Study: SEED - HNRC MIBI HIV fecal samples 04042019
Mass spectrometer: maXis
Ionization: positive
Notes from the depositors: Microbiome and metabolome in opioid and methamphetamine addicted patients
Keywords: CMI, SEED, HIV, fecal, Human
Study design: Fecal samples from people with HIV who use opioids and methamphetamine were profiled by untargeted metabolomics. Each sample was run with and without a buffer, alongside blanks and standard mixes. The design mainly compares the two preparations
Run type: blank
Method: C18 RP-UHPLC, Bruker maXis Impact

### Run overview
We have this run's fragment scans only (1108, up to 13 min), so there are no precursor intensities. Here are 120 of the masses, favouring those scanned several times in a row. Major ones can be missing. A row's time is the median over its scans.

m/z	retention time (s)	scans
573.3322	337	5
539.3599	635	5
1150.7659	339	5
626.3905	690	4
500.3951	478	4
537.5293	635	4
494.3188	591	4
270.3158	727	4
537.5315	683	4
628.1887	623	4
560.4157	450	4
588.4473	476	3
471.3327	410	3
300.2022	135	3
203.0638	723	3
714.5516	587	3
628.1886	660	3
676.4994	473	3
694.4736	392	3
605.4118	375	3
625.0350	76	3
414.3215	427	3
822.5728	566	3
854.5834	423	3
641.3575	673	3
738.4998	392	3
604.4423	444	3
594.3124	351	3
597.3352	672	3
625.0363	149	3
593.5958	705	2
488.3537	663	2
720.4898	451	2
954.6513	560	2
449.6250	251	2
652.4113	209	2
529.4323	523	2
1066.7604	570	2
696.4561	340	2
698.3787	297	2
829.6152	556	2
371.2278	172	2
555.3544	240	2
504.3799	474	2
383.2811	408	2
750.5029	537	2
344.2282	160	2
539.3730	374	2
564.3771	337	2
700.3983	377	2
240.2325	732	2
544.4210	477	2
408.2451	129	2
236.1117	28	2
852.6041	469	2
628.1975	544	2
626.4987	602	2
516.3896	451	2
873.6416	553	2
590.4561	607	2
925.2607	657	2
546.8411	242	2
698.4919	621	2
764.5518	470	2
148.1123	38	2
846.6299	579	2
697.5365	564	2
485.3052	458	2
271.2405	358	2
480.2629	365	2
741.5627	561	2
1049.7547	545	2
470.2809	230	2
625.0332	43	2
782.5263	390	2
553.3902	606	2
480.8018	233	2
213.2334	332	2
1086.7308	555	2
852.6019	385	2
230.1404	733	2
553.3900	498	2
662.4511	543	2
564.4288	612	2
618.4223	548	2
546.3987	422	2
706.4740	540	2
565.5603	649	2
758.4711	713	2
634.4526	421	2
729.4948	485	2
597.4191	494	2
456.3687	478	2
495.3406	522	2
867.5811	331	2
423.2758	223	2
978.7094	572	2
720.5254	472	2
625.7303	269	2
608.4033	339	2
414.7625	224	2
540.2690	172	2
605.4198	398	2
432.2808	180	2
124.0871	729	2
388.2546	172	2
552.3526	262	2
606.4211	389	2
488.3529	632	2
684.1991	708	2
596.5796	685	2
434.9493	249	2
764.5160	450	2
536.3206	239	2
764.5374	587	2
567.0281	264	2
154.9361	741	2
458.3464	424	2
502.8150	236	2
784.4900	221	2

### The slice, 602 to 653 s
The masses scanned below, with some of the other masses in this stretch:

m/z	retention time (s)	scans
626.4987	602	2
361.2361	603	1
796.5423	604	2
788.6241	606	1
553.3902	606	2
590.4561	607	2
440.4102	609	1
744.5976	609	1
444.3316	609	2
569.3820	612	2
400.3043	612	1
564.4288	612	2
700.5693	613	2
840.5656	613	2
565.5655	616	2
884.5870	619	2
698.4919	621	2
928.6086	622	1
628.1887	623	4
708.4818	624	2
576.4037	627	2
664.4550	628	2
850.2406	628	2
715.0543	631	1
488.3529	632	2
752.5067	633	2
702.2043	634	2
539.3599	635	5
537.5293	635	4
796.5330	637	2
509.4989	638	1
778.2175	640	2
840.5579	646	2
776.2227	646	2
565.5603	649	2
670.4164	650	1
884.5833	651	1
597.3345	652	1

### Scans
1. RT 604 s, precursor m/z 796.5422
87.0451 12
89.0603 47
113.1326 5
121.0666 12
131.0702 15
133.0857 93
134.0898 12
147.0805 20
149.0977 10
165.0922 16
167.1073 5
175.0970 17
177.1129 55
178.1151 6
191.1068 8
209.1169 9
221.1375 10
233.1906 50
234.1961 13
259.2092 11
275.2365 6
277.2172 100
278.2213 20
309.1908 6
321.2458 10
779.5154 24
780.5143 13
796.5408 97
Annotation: Tentatively Triton X-100.13, CC(C)(C)CC(C)(C)c1ccc(OCCOCCOCCOCCOCCOCCOCCOCCOCCOCCOCCOCCOCCO)cc1 or a related isomer (C40H74O14, [M+NH4]+). Likely class: Benzene and substituted derivatives.
Peak assignments: 796.5408 = C40H78NO14+ (precursor); 780.5143 = C39H74NO14+ (CH4 lost); 779.5154 = C40H75O14+ (NH3 lost); 309.1908 = C14H29O7+; 277.2172 = C18H29O2+; 275.2365 = C19H31O+; 209.1169 = C12H17O3+; 191.1068 = C12H15O2+; 167.1073 = C10H15O2+; 149.0977 = C10H13O+; 113.1326 = C8H17+; 89.0603 = C4H9O2+; 87.0451 = C4H7O2+
Structure candidates for C40H74O14 [M+NH4]+, most likely first: Triton X-100.13, CC(C)(C)CC(C)(C)c1ccc(OCCOCCOCCOCCOCCOCCOCCOCCOCCOCCOCCOCCOCCO)cc1, p=0.33; CCCCCCCCc1ccc(OCCOCCOCCOCCOCCOCCOCCOCCOCCOCCOCCOCCOCCO)cc1, p=0.11; none of these, p=0.56

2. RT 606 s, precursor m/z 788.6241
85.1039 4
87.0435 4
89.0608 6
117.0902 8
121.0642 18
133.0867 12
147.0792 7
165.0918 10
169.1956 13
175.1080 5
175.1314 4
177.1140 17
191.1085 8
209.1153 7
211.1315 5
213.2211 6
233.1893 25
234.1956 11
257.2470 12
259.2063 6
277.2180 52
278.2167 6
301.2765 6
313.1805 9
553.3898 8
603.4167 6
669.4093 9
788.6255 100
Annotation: By mass alone: 169.1956 C12H25+, 89.0608 C4H9O2+, 87.0435 C4H7O2+.

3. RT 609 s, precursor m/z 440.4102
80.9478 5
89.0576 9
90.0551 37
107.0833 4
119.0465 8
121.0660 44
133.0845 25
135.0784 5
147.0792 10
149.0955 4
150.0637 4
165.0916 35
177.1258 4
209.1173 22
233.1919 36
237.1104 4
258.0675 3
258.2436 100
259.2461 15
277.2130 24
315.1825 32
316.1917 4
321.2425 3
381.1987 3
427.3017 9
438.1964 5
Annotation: Formula candidates: C27H54NO3+, score 0.58. If right, neutral C27H53NO3, [M+H]+. If C27H54NO3+: assigned ions: 258.2436 C15H32NO2+, 149.0955 C10H13O+, 121.0660 C8H9O+, 90.0551 C3H8NO2+.

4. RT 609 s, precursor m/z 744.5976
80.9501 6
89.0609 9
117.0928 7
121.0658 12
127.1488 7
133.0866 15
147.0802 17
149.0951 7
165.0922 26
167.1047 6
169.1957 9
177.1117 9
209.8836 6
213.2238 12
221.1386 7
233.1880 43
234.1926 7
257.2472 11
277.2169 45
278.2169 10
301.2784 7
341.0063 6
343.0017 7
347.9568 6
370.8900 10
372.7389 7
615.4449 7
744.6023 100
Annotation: By mass alone: 169.1957 C12H25+, 127.1488 C9H19+, 117.0928 C6H13O2+, 89.0609 C4H9O2+. Often a marker: 89.0609 (polyethylene glycol unit); isomers are possible.

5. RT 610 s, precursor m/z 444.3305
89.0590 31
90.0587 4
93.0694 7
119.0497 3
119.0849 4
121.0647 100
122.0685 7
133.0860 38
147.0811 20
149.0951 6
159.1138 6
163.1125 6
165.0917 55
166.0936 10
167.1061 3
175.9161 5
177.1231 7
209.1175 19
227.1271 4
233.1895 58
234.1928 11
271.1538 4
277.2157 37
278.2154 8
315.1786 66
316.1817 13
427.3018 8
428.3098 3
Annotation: [M+NH4]+ of C24H42O6; best candidate, uncertain: CC(C)(C)CC(C)(C)c1ccc(OCCOCCOCCOCCOCCO)cc1. Likely class: Benzene and substituted derivatives.
Peak assignments: 315.1786 = C16H27O6+; 271.1538 = C14H23O5+; 227.1271 = C12H19O4+; 209.1175 = C12H17O3+; 163.1125 = C11H15O+; 149.0951 = C10H13O+; 121.0647 = C8H9O+; 93.0694 = C7H9+
Structure candidates for C24H42O6 [M+NH4]+, most likely first: CC(C)(C)CC(C)(C)c1ccc(OCCOCCOCCOCCOCCO)cc1, p=0.67; CCCCCC(C)(C)c1ccc(OCCOCCOCCOCCOCCO)cc1, p=0.04; none of these, p=0.29

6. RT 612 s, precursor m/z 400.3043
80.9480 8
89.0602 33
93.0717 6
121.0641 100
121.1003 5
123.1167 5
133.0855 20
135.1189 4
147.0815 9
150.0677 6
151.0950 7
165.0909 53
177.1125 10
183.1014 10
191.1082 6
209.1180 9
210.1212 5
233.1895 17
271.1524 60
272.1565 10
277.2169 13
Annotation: Ion C22H42NO5+, likely [M+NH4]+ of C22H38O5; structure open.
Peak assignments: 271.1524 = C14H23O5+; 209.1180 = C12H17O3+; 191.1082 = C12H15O2+; 183.1014 = C10H15O3+; 123.1167 = C9H15+; 121.1003 = C9H13+; 121.0641 = C8H9O+
Structure candidates for C22H38O5 [M+NH4]+, most likely first: Triton X-45(n=4), CC(C)(C)CC(C)(C)c1ccc(OCCOCCOCCOCCO)cc1, p=0.24; none of these, p=0.76

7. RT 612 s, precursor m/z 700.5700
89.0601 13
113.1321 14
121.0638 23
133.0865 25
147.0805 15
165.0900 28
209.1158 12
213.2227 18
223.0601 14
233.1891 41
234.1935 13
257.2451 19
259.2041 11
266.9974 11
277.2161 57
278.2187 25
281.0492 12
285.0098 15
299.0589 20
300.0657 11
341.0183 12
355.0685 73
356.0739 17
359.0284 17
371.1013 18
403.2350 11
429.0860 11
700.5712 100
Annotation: By mass alone: 113.1321 C8H17+, 89.0601 C4H9O2+. Often a marker: 89.0601 (polyethylene glycol unit); isomers are possible.

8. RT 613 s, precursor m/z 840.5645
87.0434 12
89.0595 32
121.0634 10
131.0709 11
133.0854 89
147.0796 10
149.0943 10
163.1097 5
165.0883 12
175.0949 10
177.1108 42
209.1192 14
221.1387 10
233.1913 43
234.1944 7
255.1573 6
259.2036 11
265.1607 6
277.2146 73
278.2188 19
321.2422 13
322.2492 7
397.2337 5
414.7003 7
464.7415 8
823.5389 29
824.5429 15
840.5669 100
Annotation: Tentatively Triton X-100.14, CC(C)(C)CC(C)(C)c1ccc(OCCOCCOCCOCCOCCOCCOCCOCCOCCOCCOCCOCCOCCOCCO)cc1 or a related isomer (C42H78O15, [M+NH4]+).
Peak assignments: 840.5669 = C42H82NO15+ (precursor); 824.5429 = C41H78NO15+ (CH4 lost); 823.5389 = C42H79O15+ (NH3 lost); 321.2422 = C20H33O3+; 277.2146 = C18H29O2+; 265.1607 = C19H21O+; 209.1192 = C12H17O3+; 89.0595 = C4H9O2+; 87.0434 = C4H7O2+
Structure candidates for C42H78O15 [M+NH4]+, most likely first: Triton X-100.14, CC(C)(C)CC(C)(C)c1ccc(OCCOCCOCCOCCOCCOCCOCCOCCOCCOCCOCCOCCOCCOCCO)cc1, p=0.24; CCCCCCCCc1ccc(OCCOCCOCCOCCOCCOCCOCCOCCOCCOCCOCCOCCOCCOCCO)cc1, p=0.11; none of these, p=0.65

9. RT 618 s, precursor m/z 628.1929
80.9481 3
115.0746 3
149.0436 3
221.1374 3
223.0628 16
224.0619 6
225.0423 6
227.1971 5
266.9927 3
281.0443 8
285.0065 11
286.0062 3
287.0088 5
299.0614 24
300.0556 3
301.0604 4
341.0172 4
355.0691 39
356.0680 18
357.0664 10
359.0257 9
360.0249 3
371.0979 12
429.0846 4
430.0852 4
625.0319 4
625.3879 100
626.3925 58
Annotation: Likely siloxane background ion.

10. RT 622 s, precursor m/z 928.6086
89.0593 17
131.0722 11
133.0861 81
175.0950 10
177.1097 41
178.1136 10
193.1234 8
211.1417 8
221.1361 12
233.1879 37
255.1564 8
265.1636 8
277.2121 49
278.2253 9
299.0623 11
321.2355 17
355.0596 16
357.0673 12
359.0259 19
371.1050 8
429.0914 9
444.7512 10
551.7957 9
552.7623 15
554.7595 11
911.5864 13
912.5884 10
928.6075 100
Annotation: Losses from the precursor: NH3 to 911.5864. By mass alone: 89.0593 C4H9O2+. Often a marker: 89.0593 (polyethylene glycol unit); isomers are possible.

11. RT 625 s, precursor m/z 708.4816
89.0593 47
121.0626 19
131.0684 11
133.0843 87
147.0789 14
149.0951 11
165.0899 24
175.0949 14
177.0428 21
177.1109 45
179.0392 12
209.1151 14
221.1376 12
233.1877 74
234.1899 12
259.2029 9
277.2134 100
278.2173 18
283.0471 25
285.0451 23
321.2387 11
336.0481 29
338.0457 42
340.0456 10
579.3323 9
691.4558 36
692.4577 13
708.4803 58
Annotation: Losses from the precursor: NH3 to 691.4558. By mass alone: 89.0593 C4H9O2+. Often a marker: 89.0593 (polyethylene glycol unit); isomers are possible.

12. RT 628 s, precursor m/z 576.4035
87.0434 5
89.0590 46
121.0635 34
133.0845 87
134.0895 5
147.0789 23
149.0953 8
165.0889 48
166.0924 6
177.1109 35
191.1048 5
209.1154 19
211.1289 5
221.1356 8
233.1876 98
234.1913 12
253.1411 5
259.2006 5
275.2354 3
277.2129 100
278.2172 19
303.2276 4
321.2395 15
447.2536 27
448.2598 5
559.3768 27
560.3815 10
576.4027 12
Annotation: Losses from the precursor: NH3 to 559.3768. By mass alone: 89.0590 C4H9O2+, 87.0434 C4H7O2+. Often a marker: 89.0590 (polyethylene glycol unit); isomers are possible.

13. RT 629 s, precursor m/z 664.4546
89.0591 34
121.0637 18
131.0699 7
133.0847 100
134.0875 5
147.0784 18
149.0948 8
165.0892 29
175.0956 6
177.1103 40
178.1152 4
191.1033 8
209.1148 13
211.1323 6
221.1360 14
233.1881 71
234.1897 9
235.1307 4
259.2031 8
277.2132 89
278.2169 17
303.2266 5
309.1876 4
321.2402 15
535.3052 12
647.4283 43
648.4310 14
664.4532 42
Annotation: Losses from the precursor: NH3 to 647.4283. By mass alone: 89.0591 C4H9O2+. Often a marker: 89.0591 (polyethylene glycol unit); isomers are possible.

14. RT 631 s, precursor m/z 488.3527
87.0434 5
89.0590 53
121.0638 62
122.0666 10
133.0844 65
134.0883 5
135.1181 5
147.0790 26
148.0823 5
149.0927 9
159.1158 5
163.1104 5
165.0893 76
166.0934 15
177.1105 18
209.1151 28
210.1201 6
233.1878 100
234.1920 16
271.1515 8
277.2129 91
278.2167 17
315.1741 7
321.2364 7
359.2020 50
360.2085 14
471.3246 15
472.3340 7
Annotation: Losses from the precursor: NH3 to 471.3246. By mass alone: 89.0590 C4H9O2+, 87.0434 C4H7O2+. Often a marker: 89.0590 (polyethylene glycol unit); isomers are possible.

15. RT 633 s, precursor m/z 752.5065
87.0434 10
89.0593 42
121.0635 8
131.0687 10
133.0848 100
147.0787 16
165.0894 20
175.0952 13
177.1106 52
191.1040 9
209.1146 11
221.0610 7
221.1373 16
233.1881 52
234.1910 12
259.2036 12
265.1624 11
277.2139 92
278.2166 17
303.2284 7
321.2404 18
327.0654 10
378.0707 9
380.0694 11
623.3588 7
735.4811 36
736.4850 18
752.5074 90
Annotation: Losses from the precursor: NH3 to 735.4811. By mass alone: 89.0593 C4H9O2+, 87.0434 C4H7O2+. Often a marker: 89.0593 (polyethylene glycol unit); isomers are possible.

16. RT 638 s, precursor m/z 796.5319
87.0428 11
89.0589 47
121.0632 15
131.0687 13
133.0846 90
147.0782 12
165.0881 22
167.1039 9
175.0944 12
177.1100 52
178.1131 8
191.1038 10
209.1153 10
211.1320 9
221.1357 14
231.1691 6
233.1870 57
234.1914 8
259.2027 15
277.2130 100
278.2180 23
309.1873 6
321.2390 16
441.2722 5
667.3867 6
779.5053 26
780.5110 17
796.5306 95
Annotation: Losses from the precursor: NH3 to 779.5053. By mass alone: 89.0589 C4H9O2+. Often a marker: 89.0589 (polyethylene glycol unit); isomers are possible.

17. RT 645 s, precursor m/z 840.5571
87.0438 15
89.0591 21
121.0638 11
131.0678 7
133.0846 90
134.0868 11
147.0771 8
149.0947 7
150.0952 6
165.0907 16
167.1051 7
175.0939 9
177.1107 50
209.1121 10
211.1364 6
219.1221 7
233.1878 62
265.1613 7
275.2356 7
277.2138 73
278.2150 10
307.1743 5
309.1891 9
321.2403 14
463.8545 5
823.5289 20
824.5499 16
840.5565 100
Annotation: Losses from the precursor: NH3 to 823.5289. By mass alone: 89.0591 C4H9O2+, 87.0438 C4H7O2+. Often a marker: 89.0591 (polyethylene glycol unit); isomers are possible.

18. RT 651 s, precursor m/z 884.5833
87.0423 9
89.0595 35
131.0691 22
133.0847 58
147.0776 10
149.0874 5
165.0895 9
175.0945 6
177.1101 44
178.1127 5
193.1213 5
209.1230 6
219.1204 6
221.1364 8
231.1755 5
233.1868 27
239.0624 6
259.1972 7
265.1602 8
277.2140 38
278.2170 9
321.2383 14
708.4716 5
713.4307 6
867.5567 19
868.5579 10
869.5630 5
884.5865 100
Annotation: Losses from the precursor: NH3 to 867.5567. By mass alone: 89.0595 C4H9O2+. Often a marker: 89.0595 (polyethylene glycol unit); isomers are possible.

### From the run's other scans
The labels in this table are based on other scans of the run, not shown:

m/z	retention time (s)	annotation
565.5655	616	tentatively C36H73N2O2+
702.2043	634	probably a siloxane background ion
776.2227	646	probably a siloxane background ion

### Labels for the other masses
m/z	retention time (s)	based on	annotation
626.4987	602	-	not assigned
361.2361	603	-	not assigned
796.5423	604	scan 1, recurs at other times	tentatively Triton X-100.13 or an isomer, C40H74O14 [M+NH4]+, usually a lab contaminant (perhaps background, or a peak's tail)
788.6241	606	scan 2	not assigned
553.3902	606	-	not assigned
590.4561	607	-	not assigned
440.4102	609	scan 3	not assigned
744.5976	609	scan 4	not assigned
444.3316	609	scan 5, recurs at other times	tentatively CC(C)(C)CC(C)(C)c1ccc(OCCOCCOCCOCCOCCO)cc1, C24H42O6 [M+NH4]+, usually a lab contaminant (perhaps background, or a peak's tail)
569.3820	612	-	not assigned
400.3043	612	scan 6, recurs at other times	probably C22H38O5 [M+NH4]+ (perhaps background, or a peak's tail)
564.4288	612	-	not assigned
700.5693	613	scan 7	not assigned
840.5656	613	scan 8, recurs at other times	tentatively Triton X-100.14 or an isomer, C42H78O15 [M+NH4]+, usually a lab contaminant (perhaps background, or a peak's tail)
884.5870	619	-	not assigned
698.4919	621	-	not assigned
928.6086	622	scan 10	not assigned
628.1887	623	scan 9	probably a siloxane background ion
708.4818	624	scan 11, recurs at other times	not assigned (perhaps background, or a peak's tail)
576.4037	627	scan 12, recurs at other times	not assigned (perhaps background, or a peak's tail)
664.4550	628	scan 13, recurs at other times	not assigned (perhaps background, or a peak's tail)
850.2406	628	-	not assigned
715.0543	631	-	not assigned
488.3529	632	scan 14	not assigned
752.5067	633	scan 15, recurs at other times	not assigned (perhaps background, or a peak's tail)
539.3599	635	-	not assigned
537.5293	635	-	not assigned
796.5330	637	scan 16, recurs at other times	not assigned (perhaps background, or a peak's tail)
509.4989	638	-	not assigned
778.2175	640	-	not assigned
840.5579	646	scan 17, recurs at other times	not assigned (perhaps background, or a peak's tail)
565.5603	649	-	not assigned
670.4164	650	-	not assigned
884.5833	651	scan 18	not assigned
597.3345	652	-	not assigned